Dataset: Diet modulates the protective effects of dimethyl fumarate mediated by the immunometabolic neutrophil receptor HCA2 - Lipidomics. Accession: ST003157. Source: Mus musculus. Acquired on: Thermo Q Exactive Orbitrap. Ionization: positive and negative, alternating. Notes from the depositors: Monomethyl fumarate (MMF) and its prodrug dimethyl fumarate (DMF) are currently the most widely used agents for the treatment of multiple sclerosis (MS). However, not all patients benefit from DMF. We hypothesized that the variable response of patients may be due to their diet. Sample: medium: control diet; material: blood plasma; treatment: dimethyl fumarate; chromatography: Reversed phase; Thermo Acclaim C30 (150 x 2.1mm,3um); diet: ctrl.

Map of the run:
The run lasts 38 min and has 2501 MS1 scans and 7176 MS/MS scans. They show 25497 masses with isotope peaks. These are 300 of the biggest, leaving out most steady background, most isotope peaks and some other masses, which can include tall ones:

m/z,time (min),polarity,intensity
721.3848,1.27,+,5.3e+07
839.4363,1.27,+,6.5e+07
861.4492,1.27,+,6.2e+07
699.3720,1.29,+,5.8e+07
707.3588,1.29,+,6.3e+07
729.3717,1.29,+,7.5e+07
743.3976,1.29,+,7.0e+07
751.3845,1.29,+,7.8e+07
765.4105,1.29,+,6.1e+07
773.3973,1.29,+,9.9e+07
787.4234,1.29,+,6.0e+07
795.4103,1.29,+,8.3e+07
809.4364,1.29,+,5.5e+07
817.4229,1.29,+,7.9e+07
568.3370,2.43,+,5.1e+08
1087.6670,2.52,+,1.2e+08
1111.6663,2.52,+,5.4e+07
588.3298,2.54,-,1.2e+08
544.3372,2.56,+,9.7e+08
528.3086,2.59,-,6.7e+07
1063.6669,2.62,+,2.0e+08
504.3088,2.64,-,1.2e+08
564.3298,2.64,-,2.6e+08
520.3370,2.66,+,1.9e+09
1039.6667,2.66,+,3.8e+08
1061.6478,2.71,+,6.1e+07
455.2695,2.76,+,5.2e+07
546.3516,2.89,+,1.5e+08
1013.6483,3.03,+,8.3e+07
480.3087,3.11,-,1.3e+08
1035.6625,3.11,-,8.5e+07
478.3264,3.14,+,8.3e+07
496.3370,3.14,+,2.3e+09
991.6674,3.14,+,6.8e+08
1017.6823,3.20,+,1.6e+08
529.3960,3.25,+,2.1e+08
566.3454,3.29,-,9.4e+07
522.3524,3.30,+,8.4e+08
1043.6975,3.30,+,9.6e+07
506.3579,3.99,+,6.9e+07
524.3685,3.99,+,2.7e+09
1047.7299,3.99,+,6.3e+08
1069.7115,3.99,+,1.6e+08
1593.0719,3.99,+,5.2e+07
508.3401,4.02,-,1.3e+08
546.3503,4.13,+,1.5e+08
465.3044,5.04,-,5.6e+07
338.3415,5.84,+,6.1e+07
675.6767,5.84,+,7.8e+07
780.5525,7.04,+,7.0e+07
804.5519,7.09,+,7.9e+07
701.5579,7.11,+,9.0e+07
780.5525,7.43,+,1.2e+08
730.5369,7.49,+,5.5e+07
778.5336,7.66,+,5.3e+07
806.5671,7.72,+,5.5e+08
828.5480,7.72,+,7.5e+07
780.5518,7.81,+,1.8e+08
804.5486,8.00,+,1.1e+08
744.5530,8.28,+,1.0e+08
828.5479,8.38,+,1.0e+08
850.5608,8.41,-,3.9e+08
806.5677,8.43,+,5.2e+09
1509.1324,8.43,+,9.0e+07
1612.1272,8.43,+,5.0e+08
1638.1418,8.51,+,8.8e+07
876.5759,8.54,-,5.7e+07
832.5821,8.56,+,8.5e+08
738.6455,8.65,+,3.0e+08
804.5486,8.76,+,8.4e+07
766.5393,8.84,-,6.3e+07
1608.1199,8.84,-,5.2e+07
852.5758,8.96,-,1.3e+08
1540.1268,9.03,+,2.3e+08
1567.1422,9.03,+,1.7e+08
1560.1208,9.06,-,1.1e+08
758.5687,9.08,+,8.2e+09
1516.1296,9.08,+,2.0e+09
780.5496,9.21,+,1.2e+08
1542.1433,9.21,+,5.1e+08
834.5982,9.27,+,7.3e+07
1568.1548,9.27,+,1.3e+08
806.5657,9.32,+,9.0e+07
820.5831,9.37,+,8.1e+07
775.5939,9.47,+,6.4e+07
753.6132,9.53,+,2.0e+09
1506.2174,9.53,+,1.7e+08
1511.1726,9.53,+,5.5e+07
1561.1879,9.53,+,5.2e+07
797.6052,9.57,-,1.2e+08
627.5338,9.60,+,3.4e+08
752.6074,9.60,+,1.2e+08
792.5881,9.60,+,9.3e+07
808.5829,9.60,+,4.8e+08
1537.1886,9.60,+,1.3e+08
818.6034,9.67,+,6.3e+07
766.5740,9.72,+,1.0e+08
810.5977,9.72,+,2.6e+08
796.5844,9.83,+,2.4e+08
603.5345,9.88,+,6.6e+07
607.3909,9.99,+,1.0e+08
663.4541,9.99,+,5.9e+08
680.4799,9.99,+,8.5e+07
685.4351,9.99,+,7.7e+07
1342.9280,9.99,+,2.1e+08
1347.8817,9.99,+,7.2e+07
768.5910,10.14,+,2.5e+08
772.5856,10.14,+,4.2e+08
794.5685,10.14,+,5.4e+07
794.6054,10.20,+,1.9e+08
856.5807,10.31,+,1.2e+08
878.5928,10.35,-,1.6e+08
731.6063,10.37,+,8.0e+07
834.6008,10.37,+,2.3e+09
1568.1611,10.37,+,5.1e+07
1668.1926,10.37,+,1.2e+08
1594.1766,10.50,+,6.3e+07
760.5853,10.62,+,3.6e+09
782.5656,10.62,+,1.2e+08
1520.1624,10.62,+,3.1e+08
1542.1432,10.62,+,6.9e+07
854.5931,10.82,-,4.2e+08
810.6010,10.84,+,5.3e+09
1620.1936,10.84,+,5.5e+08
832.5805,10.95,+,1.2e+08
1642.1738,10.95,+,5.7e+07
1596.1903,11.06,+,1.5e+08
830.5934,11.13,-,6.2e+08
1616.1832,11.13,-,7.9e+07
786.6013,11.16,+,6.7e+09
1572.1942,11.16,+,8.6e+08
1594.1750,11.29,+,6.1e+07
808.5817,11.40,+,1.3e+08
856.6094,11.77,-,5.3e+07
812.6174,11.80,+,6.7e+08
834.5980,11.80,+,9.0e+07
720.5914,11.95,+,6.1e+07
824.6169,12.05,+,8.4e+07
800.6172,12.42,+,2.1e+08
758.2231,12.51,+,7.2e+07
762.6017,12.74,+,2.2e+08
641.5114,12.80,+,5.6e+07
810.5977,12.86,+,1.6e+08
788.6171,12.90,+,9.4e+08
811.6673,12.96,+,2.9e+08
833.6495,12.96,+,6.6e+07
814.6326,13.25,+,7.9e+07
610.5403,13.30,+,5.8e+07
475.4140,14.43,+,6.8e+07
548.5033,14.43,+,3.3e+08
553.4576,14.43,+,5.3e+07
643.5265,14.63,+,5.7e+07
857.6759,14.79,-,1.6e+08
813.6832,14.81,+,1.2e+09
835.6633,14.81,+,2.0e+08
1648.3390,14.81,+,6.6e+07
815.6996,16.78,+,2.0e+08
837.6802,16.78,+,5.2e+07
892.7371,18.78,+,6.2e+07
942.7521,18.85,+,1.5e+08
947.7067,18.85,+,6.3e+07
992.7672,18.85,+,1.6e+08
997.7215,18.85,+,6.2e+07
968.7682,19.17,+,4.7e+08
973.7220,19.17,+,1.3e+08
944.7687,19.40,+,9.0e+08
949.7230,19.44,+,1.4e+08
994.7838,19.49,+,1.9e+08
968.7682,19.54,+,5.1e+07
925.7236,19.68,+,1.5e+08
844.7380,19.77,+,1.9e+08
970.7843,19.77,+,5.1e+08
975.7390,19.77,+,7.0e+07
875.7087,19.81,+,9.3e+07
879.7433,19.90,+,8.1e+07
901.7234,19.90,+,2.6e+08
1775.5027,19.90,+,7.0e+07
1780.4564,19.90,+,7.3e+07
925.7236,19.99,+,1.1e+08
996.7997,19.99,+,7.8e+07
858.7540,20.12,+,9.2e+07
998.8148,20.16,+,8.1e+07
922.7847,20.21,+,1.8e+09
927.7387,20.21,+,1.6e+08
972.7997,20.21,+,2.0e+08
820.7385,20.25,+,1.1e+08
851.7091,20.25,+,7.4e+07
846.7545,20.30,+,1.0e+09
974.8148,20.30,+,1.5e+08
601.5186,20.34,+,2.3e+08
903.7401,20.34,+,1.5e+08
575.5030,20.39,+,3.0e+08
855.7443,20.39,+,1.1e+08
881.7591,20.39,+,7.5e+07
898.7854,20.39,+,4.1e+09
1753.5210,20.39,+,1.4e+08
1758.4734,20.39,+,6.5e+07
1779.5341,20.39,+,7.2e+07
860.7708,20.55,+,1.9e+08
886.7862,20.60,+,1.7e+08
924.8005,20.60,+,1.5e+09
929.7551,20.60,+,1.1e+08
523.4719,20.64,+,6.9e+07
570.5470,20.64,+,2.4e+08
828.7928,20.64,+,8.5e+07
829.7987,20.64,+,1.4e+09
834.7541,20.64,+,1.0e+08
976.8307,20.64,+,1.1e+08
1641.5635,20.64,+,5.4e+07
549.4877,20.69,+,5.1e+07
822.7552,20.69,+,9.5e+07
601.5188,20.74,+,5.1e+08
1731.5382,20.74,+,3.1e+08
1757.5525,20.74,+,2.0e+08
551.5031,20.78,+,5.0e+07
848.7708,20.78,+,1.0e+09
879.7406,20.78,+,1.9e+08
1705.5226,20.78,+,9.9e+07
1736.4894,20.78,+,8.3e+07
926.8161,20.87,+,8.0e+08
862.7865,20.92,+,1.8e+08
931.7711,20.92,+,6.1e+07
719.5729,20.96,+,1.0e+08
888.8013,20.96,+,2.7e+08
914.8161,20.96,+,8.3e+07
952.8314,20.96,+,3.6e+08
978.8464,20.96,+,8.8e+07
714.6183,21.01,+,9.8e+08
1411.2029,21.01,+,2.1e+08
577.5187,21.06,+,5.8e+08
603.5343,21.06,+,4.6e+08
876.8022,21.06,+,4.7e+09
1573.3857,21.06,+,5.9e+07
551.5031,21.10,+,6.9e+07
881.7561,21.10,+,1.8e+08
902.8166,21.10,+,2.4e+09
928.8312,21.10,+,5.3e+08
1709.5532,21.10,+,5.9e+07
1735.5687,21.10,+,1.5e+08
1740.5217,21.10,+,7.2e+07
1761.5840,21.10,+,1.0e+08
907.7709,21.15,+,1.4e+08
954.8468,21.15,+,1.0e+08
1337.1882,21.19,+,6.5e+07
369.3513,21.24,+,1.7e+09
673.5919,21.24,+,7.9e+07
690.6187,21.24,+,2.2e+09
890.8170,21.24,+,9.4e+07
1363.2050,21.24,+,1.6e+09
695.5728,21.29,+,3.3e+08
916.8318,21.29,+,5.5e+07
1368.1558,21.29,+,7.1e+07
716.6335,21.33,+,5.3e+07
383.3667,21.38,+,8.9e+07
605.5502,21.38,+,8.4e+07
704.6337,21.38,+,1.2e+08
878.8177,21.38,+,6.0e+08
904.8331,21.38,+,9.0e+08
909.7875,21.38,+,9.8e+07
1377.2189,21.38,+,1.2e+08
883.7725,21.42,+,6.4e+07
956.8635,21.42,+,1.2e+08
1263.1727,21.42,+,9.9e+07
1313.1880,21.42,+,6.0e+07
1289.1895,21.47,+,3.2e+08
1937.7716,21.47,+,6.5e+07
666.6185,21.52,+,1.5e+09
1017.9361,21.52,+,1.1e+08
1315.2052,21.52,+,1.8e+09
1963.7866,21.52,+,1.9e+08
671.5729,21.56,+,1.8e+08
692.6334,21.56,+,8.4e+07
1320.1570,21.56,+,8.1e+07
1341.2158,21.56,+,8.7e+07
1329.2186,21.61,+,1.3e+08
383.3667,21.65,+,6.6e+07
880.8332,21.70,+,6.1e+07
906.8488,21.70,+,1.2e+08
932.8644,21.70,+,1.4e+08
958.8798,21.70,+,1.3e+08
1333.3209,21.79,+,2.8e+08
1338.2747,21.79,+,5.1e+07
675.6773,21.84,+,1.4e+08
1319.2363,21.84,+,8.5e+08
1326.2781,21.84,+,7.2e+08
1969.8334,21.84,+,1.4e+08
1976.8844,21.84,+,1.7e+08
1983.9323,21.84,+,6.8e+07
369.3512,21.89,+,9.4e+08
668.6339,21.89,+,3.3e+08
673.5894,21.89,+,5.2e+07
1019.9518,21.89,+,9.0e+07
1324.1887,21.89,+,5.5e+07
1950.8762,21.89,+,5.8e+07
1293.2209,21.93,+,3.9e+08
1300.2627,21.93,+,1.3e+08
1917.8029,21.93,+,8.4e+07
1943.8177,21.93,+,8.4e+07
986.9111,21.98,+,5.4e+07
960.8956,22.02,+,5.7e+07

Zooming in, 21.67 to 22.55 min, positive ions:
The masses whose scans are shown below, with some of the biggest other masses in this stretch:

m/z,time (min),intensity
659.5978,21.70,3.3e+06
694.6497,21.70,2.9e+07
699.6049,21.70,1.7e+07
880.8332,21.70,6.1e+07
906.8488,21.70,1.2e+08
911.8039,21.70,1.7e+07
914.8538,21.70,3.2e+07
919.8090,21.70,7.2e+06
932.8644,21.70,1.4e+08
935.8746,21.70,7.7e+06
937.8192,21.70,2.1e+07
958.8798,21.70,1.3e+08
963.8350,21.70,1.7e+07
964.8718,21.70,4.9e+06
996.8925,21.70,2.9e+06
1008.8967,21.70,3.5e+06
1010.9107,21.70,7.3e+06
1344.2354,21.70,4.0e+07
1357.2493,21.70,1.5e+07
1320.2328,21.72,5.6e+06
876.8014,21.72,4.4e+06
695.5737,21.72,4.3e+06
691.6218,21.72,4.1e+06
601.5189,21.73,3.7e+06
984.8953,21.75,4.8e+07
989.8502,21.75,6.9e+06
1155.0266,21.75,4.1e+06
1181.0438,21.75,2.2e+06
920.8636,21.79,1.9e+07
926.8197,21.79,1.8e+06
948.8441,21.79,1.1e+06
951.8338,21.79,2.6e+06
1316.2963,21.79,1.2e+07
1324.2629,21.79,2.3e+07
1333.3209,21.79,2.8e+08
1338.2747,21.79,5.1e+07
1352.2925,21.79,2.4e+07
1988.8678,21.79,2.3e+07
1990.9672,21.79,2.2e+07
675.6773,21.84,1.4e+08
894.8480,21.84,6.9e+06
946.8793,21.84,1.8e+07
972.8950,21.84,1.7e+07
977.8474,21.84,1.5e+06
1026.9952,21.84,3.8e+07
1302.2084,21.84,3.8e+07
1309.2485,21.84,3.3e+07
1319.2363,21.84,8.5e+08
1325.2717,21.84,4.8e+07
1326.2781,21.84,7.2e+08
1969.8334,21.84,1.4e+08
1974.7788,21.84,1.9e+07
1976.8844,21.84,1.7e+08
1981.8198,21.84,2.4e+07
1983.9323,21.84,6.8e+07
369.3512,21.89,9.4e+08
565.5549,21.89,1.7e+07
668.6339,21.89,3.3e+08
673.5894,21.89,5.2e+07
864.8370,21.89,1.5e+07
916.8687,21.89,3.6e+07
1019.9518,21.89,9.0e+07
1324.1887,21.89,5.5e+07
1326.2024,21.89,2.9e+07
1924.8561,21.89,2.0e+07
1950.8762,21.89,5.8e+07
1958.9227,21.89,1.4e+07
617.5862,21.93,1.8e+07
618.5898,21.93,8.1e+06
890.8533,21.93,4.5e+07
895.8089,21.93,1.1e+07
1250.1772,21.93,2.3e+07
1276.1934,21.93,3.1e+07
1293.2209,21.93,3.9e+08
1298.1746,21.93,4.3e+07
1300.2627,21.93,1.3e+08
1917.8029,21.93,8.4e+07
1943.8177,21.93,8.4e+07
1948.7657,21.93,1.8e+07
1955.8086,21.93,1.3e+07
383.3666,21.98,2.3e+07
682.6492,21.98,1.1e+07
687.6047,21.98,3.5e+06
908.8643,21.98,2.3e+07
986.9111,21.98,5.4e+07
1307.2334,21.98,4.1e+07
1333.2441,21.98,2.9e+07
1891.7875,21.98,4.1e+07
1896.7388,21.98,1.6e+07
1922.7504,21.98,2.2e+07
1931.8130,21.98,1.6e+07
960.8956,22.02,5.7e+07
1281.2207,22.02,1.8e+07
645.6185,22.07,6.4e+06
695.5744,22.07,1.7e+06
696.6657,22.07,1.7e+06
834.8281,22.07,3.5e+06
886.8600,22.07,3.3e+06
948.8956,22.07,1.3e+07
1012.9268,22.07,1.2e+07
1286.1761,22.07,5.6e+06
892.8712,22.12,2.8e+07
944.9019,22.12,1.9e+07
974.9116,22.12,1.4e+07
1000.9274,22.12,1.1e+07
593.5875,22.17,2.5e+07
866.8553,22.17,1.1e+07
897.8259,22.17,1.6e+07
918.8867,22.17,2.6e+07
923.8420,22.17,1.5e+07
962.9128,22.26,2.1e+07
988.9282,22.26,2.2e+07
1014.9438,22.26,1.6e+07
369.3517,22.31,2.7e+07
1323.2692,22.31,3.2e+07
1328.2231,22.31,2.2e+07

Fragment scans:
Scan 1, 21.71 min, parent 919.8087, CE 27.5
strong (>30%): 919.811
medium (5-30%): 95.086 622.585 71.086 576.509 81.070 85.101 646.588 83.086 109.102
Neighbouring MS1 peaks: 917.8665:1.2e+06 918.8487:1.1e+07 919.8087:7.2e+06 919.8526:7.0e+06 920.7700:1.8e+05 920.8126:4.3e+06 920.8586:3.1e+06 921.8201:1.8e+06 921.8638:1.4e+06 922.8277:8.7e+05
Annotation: Best ion formula, uncertain: C59H108NaO5+. This ion alone may not settle the call. Confidence 0.59.
Annotated peaks:
- 71.086 = C5H11+
- 81.070 = C6H9+
- 83.086 = C6H11+
- 85.101 = C6H13+
- 95.086 = C7H11+
- 109.102 = C8H13+
- 919.811 = C59H108NaO5+ precursor

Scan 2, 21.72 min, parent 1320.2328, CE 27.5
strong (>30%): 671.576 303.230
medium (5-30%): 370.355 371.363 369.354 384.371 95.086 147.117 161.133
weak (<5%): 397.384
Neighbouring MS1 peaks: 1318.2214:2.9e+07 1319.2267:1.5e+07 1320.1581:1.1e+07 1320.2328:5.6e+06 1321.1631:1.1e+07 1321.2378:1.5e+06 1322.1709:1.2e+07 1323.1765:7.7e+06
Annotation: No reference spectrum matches. Formula: undetermined. Fragments with one fitting formula: 161.133 C12H17+, 147.117 C11H15+, 95.086 C7H11+. The spectrum may be mixed.

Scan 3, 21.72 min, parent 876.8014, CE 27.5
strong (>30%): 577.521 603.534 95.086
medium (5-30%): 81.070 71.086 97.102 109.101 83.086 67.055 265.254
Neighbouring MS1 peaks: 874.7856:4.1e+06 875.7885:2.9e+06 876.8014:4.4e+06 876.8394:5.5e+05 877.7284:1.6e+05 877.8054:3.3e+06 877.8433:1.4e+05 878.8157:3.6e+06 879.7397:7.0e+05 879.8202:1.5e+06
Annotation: Lipid: TG 52:2 (C55H102O6, [M+NH4]+).
Annotated peaks:
- 67.055 = C5H7+
- 71.086 = C5H11+
- 81.070 = C6H9+
- 83.086 = C6H11+
- 95.086 = C7H11+
- 97.102 = C7H13+
- 109.101 = C8H13+
- 265.254 = C18H33O+
- 577.521 = C37H69O4+
- 603.534 = C39H71O4+

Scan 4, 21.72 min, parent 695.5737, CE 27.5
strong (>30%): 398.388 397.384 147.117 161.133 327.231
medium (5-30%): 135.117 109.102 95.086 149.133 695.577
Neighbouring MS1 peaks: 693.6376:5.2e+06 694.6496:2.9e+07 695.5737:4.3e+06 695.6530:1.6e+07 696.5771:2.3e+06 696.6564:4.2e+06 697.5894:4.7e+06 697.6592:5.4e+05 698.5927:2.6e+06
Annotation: Tentatively the lipid CE 20:4 (C47H76O2, [M+Na]+). This scan alone may not settle the call. Confidence 0.64. The spectrum may be mixed.
Annotated peaks:
- 95.086 = C7H11+
- 109.102 = C8H13+
- 135.117 = C10H15+
- 147.117 = C11H15+
- 149.133 = C11H17+
- 161.133 = C12H17+
- 695.577 = C47H76NaO2+ precursor

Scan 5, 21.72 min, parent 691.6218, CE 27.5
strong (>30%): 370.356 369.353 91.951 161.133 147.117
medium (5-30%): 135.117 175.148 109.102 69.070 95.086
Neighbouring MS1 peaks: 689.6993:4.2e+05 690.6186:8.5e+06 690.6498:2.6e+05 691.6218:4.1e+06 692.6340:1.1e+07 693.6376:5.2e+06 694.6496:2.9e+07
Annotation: Ion formula C47H80NO2+; adduct and structure open. The selected precursor is its M+1 isotope peak. Confidence 0.95.

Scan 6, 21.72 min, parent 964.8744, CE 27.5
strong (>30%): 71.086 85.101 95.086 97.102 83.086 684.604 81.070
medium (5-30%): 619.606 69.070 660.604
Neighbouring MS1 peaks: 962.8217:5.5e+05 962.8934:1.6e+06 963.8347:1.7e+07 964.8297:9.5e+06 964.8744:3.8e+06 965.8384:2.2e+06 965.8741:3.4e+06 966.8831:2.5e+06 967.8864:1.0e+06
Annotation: Best ion formula, uncertain: C63H114NO5+. This ion alone may not settle the call. Confidence 0.76. The spectrum may be mixed.
Annotated peaks:
- 69.070 = C5H9+
- 71.086 = C5H11+
- 81.070 = C6H9+
- 83.086 = C6H11+
- 85.101 = C6H13+
- 95.086 = C7H11+
- 97.102 = C7H13+
- 619.606 = C41H79O3+

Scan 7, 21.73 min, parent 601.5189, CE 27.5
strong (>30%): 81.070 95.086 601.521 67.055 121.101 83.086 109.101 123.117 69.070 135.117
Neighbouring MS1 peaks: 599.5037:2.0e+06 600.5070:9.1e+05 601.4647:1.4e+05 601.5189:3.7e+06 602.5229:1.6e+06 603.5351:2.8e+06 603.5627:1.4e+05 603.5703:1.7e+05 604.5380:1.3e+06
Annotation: Ion C39H69O4+, likely [M+H-H2O]+ of C39H70O5; structure open. Confidence 0.89. Likely class: Glycerolipids.
Annotated peaks:
- 67.055 = C5H7+
- 69.070 = C5H9+
- 81.070 = C6H9+
- 83.086 = C6H11+
- 95.086 = C7H11+
- 109.101 = C8H13+
- 121.101 = C9H13+
- 123.117 = C9H15+
- 135.117 = C10H15+
- 601.521 = C39H69O4+ precursor

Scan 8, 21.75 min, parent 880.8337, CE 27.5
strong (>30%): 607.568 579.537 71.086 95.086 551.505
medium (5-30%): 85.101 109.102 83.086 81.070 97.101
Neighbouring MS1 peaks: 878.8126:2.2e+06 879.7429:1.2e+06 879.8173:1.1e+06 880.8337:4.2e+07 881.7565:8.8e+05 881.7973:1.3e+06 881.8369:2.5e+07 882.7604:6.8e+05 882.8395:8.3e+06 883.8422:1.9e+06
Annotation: Lipid: TG 52:0 (C55H106O6, [M+NH4]+). Sum composition; the individual chains are not resolved.
Annotated peaks:
- 71.086 = C5H11+
- 81.070 = C6H9+
- 83.086 = C6H11+
- 85.101 = C6H13+
- 95.086 = C7H11+
- 97.101 = C7H13+
- 109.102 = C8H13+
- 551.505 = C35H67O4+
- 579.537 = C37H71O4+
- 607.568 = C39H75O4+

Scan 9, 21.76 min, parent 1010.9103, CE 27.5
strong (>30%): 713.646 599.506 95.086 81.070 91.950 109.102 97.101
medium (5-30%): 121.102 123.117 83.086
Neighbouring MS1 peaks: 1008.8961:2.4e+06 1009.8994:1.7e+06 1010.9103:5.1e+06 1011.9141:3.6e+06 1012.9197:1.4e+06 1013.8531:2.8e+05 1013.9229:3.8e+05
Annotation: Level 3: TG 62:5 | C65H116O6 | [M+NH4]+.
Annotated peaks:
- 81.070 = C6H9+
- 83.086 = C6H11+
- 95.086 = C7H11+
- 97.101 = C7H13+
- 109.102 = C8H13+
- 121.102 = C9H13+
- 123.117 = C9H15+
- 599.506 = C39H67O4+
- 713.646 = C47H85O4+

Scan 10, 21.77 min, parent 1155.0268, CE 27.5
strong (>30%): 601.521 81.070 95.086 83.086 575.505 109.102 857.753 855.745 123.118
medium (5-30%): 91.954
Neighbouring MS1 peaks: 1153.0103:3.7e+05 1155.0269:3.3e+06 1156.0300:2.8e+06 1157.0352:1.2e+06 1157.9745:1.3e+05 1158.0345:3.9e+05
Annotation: Best ion formula, uncertain: C73H136NO8+. Confidence 0.79.
Annotated peaks:
- 81.070 = C6H9+
- 83.086 = C6H11+
- 95.086 = C7H11+
- 109.102 = C8H13+
- 123.118 = C9H15+
- 855.745 = C55H99O6+

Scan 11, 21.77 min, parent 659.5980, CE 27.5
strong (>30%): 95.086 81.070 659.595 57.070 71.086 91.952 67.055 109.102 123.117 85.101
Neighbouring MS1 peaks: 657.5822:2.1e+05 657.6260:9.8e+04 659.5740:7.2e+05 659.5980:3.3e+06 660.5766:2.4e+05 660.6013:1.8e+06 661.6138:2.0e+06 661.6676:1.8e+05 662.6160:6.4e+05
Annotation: Best ion formula, uncertain: C43H79O4+.
Annotated peaks:
- 57.070 = C4H9+
- 67.055 = C5H7+
- 71.086 = C5H11+
- 81.070 = C6H9+
- 85.101 = C6H13+
- 95.086 = C7H11+
- 109.102 = C8H13+
- 123.117 = C9H15+
- 659.595 = C43H79O4+ precursor

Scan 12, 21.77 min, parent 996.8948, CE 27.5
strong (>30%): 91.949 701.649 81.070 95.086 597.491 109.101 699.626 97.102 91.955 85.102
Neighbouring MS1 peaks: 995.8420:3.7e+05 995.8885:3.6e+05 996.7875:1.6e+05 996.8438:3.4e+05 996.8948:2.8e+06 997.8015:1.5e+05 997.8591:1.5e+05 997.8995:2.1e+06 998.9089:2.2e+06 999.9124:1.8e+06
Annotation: triacylglycerol; TG 61:5; C64H114O6; [M+NH4]+. Sum composition; the individual chains are not resolved.
Annotated peaks:
- 81.070 = C6H9+
- 85.102 = C6H13+
- 95.086 = C7H11+
- 97.102 = C7H13+
- 109.101 = C8H13+
- 597.491 = C39H65O4+
- 699.626 = C46H83O4+
- 701.649 = C46H85O4+

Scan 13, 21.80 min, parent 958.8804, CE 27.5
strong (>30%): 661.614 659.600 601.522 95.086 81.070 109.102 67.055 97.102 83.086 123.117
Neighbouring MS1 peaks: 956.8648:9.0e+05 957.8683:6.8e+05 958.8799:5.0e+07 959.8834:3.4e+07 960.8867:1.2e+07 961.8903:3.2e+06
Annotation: Lipid: TG 58:3 (C61H112O6, [M+NH4]+). Sum composition; the individual chains are not resolved.
Annotated peaks:
- 67.055 = C5H7+
- 81.070 = C6H9+
- 83.086 = C6H11+
- 95.086 = C7H11+
- 97.102 = C7H13+
- 109.102 = C8H13+
- 123.117 = C9H15+
- 601.522 = C39H69O4+
- 659.600 = C43H79O4+
- 661.614 = C43H81O4+

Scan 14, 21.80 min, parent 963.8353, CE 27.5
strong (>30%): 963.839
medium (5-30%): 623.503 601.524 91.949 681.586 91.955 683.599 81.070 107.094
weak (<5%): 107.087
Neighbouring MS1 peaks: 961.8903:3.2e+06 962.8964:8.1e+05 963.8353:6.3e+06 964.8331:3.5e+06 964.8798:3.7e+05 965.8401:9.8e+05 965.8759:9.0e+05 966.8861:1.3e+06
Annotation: Elutes with scan 13, and together they fit one molecule, C61H112O6, as [M+NH4]+ there and [M+Na]+ here. So this ion is probably C61H112NaO6+.
Annotated peaks:
- 81.070 = C6H9+
- 107.087 = C8H11+
- 623.503 = C39H68NaO4+
- 963.839 = C61H112NaO6+ precursor

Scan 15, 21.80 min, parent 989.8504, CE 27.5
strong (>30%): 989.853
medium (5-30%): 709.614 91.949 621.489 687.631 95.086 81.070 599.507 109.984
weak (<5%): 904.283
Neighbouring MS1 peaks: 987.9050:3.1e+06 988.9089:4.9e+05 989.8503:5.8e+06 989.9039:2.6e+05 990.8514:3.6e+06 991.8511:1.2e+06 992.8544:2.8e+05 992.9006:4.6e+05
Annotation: Ion C63H114NaO6+, likely [M+Na]+ of C63H114O6; structure open. Confidence 0.91. Likely class: Glycerolipids.
Annotated peaks:
- 81.070 = C6H9+
- 95.086 = C7H11+
- 621.489 = C39H66NaO4+
- 989.853 = C63H114NaO6+ precursor

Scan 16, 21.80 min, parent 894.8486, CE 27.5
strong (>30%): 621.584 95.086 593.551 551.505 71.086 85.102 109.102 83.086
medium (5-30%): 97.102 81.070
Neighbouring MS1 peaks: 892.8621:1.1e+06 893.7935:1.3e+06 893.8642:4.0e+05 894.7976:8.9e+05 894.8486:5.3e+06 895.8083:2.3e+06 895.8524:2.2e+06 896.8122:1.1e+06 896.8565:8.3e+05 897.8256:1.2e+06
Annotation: Level 3: TG 53:0 | C56H108O6 | [M+NH4]+.
Annotated peaks:
- 71.086 = C5H11+
- 81.070 = C6H9+
- 83.086 = C6H11+
- 85.102 = C6H13+
- 95.086 = C7H11+
- 97.102 = C7H13+
- 109.102 = C8H13+
- 551.505 = C35H67O4+
- 593.551 = C38H73O4+
- 621.584 = C40H77O4+

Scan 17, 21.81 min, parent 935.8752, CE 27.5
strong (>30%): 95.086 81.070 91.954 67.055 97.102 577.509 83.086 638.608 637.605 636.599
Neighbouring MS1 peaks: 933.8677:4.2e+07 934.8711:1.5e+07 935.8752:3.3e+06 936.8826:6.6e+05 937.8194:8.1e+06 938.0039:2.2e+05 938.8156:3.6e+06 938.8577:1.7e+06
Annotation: Ion formula C58H115N2O6+; adduct and structure open. This ion alone may not settle the call. Confidence 0.98.
Annotated peaks:
- 67.055 = C5H7+
- 81.070 = C6H9+
- 83.086 = C6H11+
- 95.086 = C7H11+
- 97.102 = C7H13+
- 636.599 = C40H78NO4+
- 638.608 = C40H80NO4+

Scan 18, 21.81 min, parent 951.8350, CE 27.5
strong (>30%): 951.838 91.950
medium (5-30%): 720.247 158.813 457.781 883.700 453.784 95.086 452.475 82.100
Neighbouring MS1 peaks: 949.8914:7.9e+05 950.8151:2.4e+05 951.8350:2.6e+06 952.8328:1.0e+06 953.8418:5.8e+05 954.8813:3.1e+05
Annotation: Ion formula C60H112NaO6+; adduct and structure open. This ion alone may not settle the call.

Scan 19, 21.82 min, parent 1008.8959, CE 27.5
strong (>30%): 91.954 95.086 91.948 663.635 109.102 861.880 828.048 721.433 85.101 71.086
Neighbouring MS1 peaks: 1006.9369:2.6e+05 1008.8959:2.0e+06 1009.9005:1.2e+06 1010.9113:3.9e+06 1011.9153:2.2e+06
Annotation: Best ion formula, uncertain: C65H118NO6+.

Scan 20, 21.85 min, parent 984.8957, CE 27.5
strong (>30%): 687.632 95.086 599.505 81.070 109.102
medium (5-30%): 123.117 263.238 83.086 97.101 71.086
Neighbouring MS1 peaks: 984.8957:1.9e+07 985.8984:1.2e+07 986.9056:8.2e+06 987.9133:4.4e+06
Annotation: Elutes with scan 15, and together they fit one molecule, C63H114O6, as [M+Na]+ there and [M+NH4]+ here. [M+NH4]+ of TG 60:4, C63H114O6 (rule-based lipid annotation). Only the total of carbons and double bonds is known.
Annotated peaks:
- 71.086 = C5H11+
- 81.070 = C6H9+
- 83.086 = C6H11+
- 95.086 = C7H11+
- 97.101 = C7H13+
- 109.102 = C8H13+
- 123.117 = C9H15+
- 263.238 = C18H31O+
- 599.505 = C39H67O4+
- 687.632 = C45H83O4+

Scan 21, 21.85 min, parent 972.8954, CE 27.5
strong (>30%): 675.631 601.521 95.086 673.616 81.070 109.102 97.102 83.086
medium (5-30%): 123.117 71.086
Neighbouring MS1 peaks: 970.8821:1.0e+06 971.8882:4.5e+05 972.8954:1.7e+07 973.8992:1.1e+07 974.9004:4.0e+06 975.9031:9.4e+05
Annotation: Level 3: TG 59:3 | C62H114O6 | [M+NH4]+.
Annotated peaks:
- 71.086 = C5H11+
- 81.070 = C6H9+
- 83.086 = C6H11+
- 95.086 = C7H11+
- 97.102 = C7H13+
- 109.102 = C8H13+
- 123.117 = C9H15+
- 601.521 = C39H69O4+
- 673.616 = C44H81O4+
- 675.631 = C44H83O4+

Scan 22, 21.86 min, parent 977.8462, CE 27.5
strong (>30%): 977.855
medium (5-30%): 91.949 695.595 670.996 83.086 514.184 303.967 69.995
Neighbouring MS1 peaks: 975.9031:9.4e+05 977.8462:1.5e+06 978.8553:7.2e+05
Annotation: Comes out with scan 21, and together they fit one molecule, C62H114O6, as [M+NH4]+ there and [M+Na]+ here. That would make the ion C62H114NaO6+.

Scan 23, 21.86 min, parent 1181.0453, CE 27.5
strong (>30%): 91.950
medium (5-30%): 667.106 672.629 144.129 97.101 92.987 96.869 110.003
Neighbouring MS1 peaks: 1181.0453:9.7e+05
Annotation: Best ion formula, uncertain: C75H138NO8+. This scan alone may not settle the call. Much of the strong signal is not assigned to this ion.

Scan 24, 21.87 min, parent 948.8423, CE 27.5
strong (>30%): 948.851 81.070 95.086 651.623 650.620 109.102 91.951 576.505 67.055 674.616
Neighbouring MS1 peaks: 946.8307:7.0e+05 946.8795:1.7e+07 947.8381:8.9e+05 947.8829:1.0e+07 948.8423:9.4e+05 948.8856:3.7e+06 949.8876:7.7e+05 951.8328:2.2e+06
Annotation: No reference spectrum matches. Formula: undetermined. Fragments with one fitting formula: 109.102 C8H13+, 95.086 C7H11+, 81.070 C6H9+, 67.055 C5H7+. The spectrum may be mixed.

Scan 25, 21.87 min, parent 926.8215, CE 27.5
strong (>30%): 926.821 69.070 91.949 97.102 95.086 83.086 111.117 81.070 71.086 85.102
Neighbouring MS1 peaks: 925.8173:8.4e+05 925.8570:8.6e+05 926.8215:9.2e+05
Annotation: Best ion formula, uncertain: C57H109NNaO6+. This ion alone may not settle the call. Confidence 0.56.
Annotated peaks:
- 69.070 = C5H9+
- 71.086 = C5H11+
- 81.070 = C6H9+
- 83.086 = C6H11+
- 85.102 = C6H13+
- 95.086 = C7H11+
- 97.102 = C7H13+
- 111.117 = C8H15+
- 926.821 = C57H109NNaO6+ precursor

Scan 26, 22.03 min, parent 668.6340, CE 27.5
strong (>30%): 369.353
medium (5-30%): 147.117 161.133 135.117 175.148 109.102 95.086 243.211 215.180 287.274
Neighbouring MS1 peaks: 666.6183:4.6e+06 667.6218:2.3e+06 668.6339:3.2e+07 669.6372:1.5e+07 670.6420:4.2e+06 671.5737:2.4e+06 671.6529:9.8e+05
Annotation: CE 18:1, C45H78O2, [M+NH4]+; cholesteryl ester by its class-specific fragments. Double-bond position and branching are not determined.
Annotated peaks:
- 95.086 = C7H11+
- 109.102 = C8H13+
- 135.117 = C10H15+
- 147.117 = C11H15+
- 161.133 = C12H17+
- 175.148 = C13H19+
- 215.180 = C16H23+
- 243.211 = C18H27+
- 287.274 = C21H35+
- 369.353 = C27H45+

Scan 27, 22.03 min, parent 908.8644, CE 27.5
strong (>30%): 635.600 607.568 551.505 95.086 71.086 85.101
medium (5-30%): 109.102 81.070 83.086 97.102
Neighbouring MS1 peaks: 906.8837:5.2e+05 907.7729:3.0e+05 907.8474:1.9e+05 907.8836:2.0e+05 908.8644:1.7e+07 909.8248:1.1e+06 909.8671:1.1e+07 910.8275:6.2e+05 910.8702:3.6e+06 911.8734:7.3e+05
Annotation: triacylglycerol; TG 54:0; C57H110O6; [M+NH4]+.
Annotated peaks:
- 71.086 = C5H11+
- 81.070 = C6H9+
- 83.086 = C6H11+
- 85.101 = C6H13+
- 95.086 = C7H11+
- 97.102 = C7H13+
- 109.102 = C8H13+
- 551.505 = C35H67O4+
- 607.568 = C39H75O4+
- 635.600 = C41H79O4+

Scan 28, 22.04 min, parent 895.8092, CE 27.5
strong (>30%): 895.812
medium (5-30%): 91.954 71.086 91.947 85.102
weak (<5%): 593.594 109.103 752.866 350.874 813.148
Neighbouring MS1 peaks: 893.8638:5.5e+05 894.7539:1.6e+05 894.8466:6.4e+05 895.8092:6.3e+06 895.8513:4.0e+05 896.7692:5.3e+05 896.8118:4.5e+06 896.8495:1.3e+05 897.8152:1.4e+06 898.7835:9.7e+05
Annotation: Best ion formula, uncertain: C57H108NaO5+. This ion alone may not settle the call.

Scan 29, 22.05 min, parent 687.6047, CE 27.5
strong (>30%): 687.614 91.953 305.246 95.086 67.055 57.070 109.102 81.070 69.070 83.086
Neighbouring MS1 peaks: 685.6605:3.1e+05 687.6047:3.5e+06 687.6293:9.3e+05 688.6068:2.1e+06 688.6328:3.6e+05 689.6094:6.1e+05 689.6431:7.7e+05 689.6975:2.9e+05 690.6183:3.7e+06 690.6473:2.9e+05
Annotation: Ion formula C46H80NaO2+; adduct and structure open. This ion alone may not settle the call. Confidence 0.94.
Annotated peaks:
- 57.070 = C4H9+
- 67.055 = C5H7+
- 69.070 = C5H9+
- 81.070 = C6H9+
- 83.086 = C6H11+
- 95.086 = C7H11+
- 109.102 = C8H13+
- 687.614 = C46H80NaO2+ precursor

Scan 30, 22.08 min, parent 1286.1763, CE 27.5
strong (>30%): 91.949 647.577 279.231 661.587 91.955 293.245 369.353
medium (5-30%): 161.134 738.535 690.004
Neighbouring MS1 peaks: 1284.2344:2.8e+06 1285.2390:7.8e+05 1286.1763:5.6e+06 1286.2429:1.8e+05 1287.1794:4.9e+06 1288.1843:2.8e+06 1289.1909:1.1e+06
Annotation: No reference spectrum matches. Formula: undetermined. Fragments with one fitting formula: 161.134 C12H17+.

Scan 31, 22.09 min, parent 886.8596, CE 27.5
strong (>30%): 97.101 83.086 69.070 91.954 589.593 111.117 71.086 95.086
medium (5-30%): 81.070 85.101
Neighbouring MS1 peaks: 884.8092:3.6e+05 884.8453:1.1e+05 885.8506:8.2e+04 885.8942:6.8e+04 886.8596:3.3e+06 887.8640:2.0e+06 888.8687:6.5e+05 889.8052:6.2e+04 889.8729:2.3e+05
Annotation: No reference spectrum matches. Formula: undetermined. Fragments with one fitting formula: 111.117 C8H15+, 97.101 C7H13+, 95.086 C7H11+, 85.101 C6H13+, 83.086 C6H11+, 81.070 C6H9+, 71.086 C5H11+, 69.070 C5H9+.

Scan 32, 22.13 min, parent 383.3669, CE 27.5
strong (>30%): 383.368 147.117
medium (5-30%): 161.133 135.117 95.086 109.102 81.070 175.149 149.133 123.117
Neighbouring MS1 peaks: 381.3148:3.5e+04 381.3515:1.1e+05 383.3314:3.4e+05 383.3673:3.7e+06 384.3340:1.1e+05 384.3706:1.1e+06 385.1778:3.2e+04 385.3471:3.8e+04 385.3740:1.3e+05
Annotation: Ion formula C28H47+; adduct and structure open. Confidence 1.00. Likely class: Steroids and steroid derivatives.
Structure candidates, most likely first:
- Campesterol, CC(C)C(C)CCC(C)C1CCC2C3CC=C4CC(O)CCC4(C)C3CCC12C as [M+H-H2O]+, p=26%
- 6alpha-hydroxycampestanol, CC(C)C(C)CCC(C)C1CCC2C3CC(O)C4CC(O)CCC4(C)C3CCC12C as [M+H-2H2O]+, p=4%
- other, p=70%
Annotated peaks:
- 81.070 = C6H9+
- 95.086 = C7H11+
- 109.102 = C8H13+
- 123.117 = C9H15+
- 135.117 = C10H15+
- 147.117 = C11H15+
- 149.133 = C11H17+
- 161.133 = C12H17+
- 175.149 = C13H19+
- 383.368 = C28H47+ precursor

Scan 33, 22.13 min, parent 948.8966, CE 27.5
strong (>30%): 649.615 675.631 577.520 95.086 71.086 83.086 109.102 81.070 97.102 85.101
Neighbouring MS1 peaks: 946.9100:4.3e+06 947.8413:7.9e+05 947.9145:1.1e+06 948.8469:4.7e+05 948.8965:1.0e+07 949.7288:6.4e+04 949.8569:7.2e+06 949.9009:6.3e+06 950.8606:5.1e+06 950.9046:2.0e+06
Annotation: [M+NH4]+ of TG 57:1, C60H114O6 (rule-based lipid annotation). Sum composition; the individual chains are not resolved.
Annotated peaks:
- 71.086 = C5H11+
- 81.070 = C6H9+
- 83.086 = C6H11+
- 85.101 = C6H13+
- 95.086 = C7H11+
- 97.102 = C7H13+
- 109.102 = C8H13+
- 577.520 = C37H69O4+
- 649.615 = C42H81O4+
- 675.631 = C44H83O4+

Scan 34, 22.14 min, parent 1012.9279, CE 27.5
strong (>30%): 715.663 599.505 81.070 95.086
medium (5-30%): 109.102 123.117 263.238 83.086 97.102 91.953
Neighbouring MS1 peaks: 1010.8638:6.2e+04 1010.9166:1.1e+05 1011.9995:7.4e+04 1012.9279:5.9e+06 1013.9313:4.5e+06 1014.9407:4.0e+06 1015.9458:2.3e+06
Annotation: [M+NH4]+ of TG 62:4, C65H118O6 (rule-based lipid annotation).
Annotated peaks:
- 81.070 = C6H9+
- 83.086 = C6H11+
- 95.086 = C7H11+
- 97.102 = C7H13+
- 109.102 = C8H13+
- 123.117 = C9H15+
- 263.238 = C18H31O+
- 599.505 = C39H67O4+
- 715.663 = C47H87O4+

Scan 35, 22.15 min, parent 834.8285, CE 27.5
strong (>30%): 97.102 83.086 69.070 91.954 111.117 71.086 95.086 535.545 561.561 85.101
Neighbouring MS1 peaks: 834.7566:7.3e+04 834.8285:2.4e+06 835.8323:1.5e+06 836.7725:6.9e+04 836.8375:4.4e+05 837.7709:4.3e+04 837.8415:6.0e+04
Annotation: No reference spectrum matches. Formula: undetermined. Fragments with one fitting formula: 111.117 C8H15+, 97.102 C7H13+, 95.086 C7H11+, 85.101 C6H13+, 83.086 C6H11+, 71.086 C5H11+, 69.070 C5H9+.

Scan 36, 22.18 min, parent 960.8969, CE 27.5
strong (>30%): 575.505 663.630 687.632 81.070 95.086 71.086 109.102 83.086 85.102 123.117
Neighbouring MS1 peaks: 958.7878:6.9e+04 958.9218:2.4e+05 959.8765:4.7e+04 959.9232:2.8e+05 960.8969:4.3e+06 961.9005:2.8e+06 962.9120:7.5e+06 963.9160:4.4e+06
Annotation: [M+NH4]+ of TG 58:2, C61H114O6 (rule-based lipid annotation).
Annotated peaks:
- 71.086 = C5H11+
- 81.070 = C6H9+
- 83.086 = C6H11+
- 85.102 = C6H13+
- 95.086 = C7H11+
- 109.102 = C8H13+
- 123.117 = C9H15+
- 575.505 = C37H67O4+
- 663.630 = C43H83O4+
- 687.632 = C45H83O4+

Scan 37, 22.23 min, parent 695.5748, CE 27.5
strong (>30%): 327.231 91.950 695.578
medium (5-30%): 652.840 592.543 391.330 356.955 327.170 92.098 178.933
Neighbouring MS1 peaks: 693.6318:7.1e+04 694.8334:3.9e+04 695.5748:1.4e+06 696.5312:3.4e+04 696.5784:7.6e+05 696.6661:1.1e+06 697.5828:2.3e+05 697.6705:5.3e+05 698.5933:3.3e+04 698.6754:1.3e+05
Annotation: Ion formula C47H76NaO2+; adduct and structure open. This scan alone may not settle the call.

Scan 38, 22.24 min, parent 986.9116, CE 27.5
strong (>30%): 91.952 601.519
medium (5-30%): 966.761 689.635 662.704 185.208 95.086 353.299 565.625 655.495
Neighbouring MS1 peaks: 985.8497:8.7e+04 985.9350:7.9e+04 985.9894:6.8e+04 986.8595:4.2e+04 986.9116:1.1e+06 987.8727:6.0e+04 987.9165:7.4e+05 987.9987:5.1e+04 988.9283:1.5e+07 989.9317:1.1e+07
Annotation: Ion formula C63H120NO6+; adduct and structure open. Much of the strong signal is not assigned to this ion.

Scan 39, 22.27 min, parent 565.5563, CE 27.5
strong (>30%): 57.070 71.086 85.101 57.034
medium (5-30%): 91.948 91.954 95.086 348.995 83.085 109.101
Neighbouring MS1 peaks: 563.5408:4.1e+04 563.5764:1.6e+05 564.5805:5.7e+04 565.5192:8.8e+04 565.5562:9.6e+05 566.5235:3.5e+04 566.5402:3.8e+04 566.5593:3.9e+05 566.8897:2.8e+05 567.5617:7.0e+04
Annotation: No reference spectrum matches. Candidate ion formulas, none certain: C37H73O3+ 0.87. If right, neutral C37H72O3, [M+H]+. Under C37H73O3+: assigned product ions: 109.101 C8H13+, 95.086 C7H11+, 85.101 C6H13+, 83.085 C6H11+, 71.086 C5H11+, 57.070 C4H9+, 57.034 C3H5O+.

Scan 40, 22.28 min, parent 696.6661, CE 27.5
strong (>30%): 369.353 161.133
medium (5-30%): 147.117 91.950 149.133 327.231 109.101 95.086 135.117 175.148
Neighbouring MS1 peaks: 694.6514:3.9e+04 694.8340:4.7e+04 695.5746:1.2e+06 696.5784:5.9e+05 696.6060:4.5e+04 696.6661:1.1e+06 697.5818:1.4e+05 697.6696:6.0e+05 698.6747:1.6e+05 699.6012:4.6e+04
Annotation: CE 20:1, C47H82O2, [M+NH4]+; cholesteryl ester by its class-specific fragments. The chain is known only by its carbons and double bonds.
Annotated peaks:
- 95.086 = C7H11+
- 109.101 = C8H13+
- 135.117 = C10H15+
- 147.117 = C11H15+
- 149.133 = C11H17+
- 161.133 = C12H17+
- 175.148 = C13H19+
- 327.231 = C22H31O2+
- 369.353 = C27H45+

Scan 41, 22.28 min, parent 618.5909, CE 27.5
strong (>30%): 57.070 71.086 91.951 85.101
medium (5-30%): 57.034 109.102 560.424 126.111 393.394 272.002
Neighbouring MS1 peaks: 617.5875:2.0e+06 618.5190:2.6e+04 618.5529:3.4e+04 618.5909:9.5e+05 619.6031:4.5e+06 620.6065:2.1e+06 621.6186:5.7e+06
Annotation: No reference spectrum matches. Formula: undetermined. Fragments with one fitting formula: 109.102 C8H13+, 85.101 C6H13+, 71.086 C5H11+, 57.070 C4H9+, 57.034 C3H5O+.

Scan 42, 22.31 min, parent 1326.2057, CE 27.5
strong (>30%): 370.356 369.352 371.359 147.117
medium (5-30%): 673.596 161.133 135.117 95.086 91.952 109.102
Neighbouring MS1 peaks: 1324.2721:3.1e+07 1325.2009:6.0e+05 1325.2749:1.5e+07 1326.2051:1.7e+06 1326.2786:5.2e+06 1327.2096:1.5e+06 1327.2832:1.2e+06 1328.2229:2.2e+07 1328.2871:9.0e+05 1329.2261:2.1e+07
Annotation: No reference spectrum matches. Formula: undetermined. Fragments with one fitting formula: 161.133 C12H17+, 147.117 C11H15+, 135.117 C10H15+, 109.102 C8H13+, 95.086 C7H11+. The spectrum may be mixed.

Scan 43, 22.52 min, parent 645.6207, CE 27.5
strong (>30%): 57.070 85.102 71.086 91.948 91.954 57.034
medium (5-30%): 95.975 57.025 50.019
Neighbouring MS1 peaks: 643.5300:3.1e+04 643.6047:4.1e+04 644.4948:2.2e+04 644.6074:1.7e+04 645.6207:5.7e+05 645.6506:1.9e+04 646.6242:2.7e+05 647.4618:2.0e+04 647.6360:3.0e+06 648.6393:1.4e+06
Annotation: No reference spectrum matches. Candidate ion formulas, none certain: C43H81O3+ 0.23. Fragments with one fitting formula: 85.102 C6H13+, 71.086 C5H11+, 57.070 C4H9+, 57.034 C3H5O+.

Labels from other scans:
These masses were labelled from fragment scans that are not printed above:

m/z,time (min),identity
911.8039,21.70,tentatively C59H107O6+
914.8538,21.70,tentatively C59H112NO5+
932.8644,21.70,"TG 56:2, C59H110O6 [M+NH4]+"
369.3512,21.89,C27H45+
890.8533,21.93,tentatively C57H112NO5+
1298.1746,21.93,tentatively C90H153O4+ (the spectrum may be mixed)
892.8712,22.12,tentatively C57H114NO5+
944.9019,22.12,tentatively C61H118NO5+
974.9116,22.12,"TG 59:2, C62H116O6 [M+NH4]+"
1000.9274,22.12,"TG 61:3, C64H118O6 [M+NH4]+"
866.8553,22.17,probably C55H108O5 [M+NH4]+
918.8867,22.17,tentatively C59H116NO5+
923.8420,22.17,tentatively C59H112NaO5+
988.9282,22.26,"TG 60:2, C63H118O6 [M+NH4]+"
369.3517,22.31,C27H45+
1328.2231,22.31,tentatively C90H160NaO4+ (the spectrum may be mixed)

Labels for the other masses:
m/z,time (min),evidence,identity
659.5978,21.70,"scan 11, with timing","C43H79O4+, probably an in-source fragment of the molecule that gives 958.8798 (TG 58:3)"
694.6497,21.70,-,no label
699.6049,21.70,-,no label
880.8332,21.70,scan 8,"TG 52:0, C55H106O6 [M+NH4]+"
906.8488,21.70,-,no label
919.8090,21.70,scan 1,tentatively C59H108NaO5+
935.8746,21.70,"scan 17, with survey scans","probably an isotope peak of 932.8644, and not the ion that its scan alone suggests"
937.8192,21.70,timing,probably [M+Na]+ of the molecule that gives 932.8644 (TG 56:2)
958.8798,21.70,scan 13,"TG 58:3, C61H112O6 [M+NH4]+"
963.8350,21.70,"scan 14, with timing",probably [M+Na]+ of the molecule that gives 958.8798 (TG 58:3)
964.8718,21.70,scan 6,tentatively C63H114NO5+ (the spectrum may be mixed)
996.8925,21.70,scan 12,"TG 61:5, C64H114O6 [M+NH4]+"
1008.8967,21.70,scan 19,tentatively C65H118NO6+
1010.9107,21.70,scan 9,"TG 62:5, C65H116O6 [M+NH4]+"
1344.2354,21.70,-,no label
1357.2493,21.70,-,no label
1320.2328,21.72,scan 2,no label
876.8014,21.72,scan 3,"TG 52:2, C55H102O6 [M+NH4]+"
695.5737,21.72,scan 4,"tentatively CE 20:4, C47H76O2 [M+Na]+ (the spectrum may be mixed)"
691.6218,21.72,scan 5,perhaps an isotope peak of C47H80NO2+
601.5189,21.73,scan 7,probably C39H70O5 [M+H-H2O]+
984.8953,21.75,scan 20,"TG 60:4, C63H114O6 [M+NH4]+"
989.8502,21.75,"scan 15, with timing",probably [M+Na]+ of the molecule that gives 984.8953 (TG 60:4)
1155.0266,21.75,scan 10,tentatively C73H136NO8+
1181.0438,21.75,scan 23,tentatively C75H138NO8+ (the spectrum may be mixed)
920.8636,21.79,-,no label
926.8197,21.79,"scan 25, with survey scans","probably an isotope peak of 925.8182, and not the ion that its scan alone suggests"
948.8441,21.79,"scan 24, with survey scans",probably an isotope peak of 947.8394
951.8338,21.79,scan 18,probably C60H112NaO6+
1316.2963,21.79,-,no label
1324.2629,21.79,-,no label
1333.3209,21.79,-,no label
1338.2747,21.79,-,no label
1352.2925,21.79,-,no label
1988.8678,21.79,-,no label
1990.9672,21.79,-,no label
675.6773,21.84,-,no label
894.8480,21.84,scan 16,"TG 53:0, C56H108O6 [M+NH4]+"
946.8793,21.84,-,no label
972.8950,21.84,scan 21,"TG 59:3, C62H114O6 [M+NH4]+"
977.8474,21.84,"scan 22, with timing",probably [M+Na]+ of the molecule that gives 972.8950 (TG 59:3)
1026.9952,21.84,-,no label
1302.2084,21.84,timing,probably [2M+H]+ of the molecule that gives 668.6339 (CE 18:1)
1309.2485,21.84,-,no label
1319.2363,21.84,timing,probably [2M+NH4]+ of the molecule that gives 668.6339 (CE 18:1)
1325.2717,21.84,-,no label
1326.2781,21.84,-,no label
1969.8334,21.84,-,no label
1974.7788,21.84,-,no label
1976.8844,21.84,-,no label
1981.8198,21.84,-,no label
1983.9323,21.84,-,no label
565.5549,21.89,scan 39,no label
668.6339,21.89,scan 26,"CE 18:1, C45H78O2 [M+NH4]+"
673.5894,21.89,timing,probably [M+Na]+ of the molecule that gives 668.6339 (CE 18:1)
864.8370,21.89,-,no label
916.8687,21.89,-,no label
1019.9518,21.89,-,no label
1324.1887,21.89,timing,probably [2M+Na]+ of the molecule that gives 668.6339 (CE 18:1)
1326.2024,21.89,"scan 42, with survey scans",probably an isotope peak of 1324.1887
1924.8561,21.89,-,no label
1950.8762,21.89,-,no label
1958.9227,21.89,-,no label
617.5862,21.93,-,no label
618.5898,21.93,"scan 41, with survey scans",probably an isotope peak of 617.5862
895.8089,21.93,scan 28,tentatively C57H108NaO5+
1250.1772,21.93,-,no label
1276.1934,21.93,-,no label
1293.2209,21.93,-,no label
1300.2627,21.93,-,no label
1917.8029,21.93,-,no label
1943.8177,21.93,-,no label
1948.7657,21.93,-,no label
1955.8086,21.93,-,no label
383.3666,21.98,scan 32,C28H47+
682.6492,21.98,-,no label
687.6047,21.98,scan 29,probably C46H80NaO2+
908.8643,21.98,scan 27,"TG 54:0, C57H110O6 [M+NH4]+"
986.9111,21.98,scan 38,probably C63H120NO6+ (the spectrum may be mixed)
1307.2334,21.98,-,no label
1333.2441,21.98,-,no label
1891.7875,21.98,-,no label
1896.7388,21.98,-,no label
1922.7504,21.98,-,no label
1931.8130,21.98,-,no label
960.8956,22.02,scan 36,"TG 58:2, C61H114O6 [M+NH4]+"
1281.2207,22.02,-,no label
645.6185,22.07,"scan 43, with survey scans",probably an isotope peak of 642.6180
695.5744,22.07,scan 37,probably C47H76NaO2+
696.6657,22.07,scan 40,"CE 20:1, C47H82O2 [M+NH4]+"
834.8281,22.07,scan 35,no label
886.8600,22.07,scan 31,no label
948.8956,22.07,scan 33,"TG 57:1, C60H114O6 [M+NH4]+"
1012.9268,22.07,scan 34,"TG 62:4, C65H118O6 [M+NH4]+"
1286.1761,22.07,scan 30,no label
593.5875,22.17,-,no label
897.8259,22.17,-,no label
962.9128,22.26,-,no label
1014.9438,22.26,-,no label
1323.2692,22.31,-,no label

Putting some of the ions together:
- At 21.70 min, 3 masses probably come from one molecule, TG 58:3 (C61H112O6): 958.8798 [M+NH4]+, 963.8350 [M+Na]+ and 659.5978 fragment.
- At 21.70 min, 2 masses probably come from one molecule, TG 56:2 (C59H110O6): 932.8644 [M+NH4]+ and 937.8192 [M+Na]+.
- At 21.75 min, 2 masses probably come from one molecule, TG 60:4 (C63H114O6): 984.8953 [M+NH4]+ and 989.8502 [M+Na]+.
- At 21.84 min, 2 masses probably come from one molecule, TG 59:3 (C62H114O6): 972.8950 [M+NH4]+ and 977.8474 [M+Na]+.
- At 21.89 min, 5 masses probably come from one molecule, CE 18:1 (C45H78O2): 668.6339 [M+NH4]+, 673.5894 [M+Na]+, 1302.2084 [2M+H]+, 1324.1887 [2M+Na]+ and 1319.2363 [2M+NH4]+.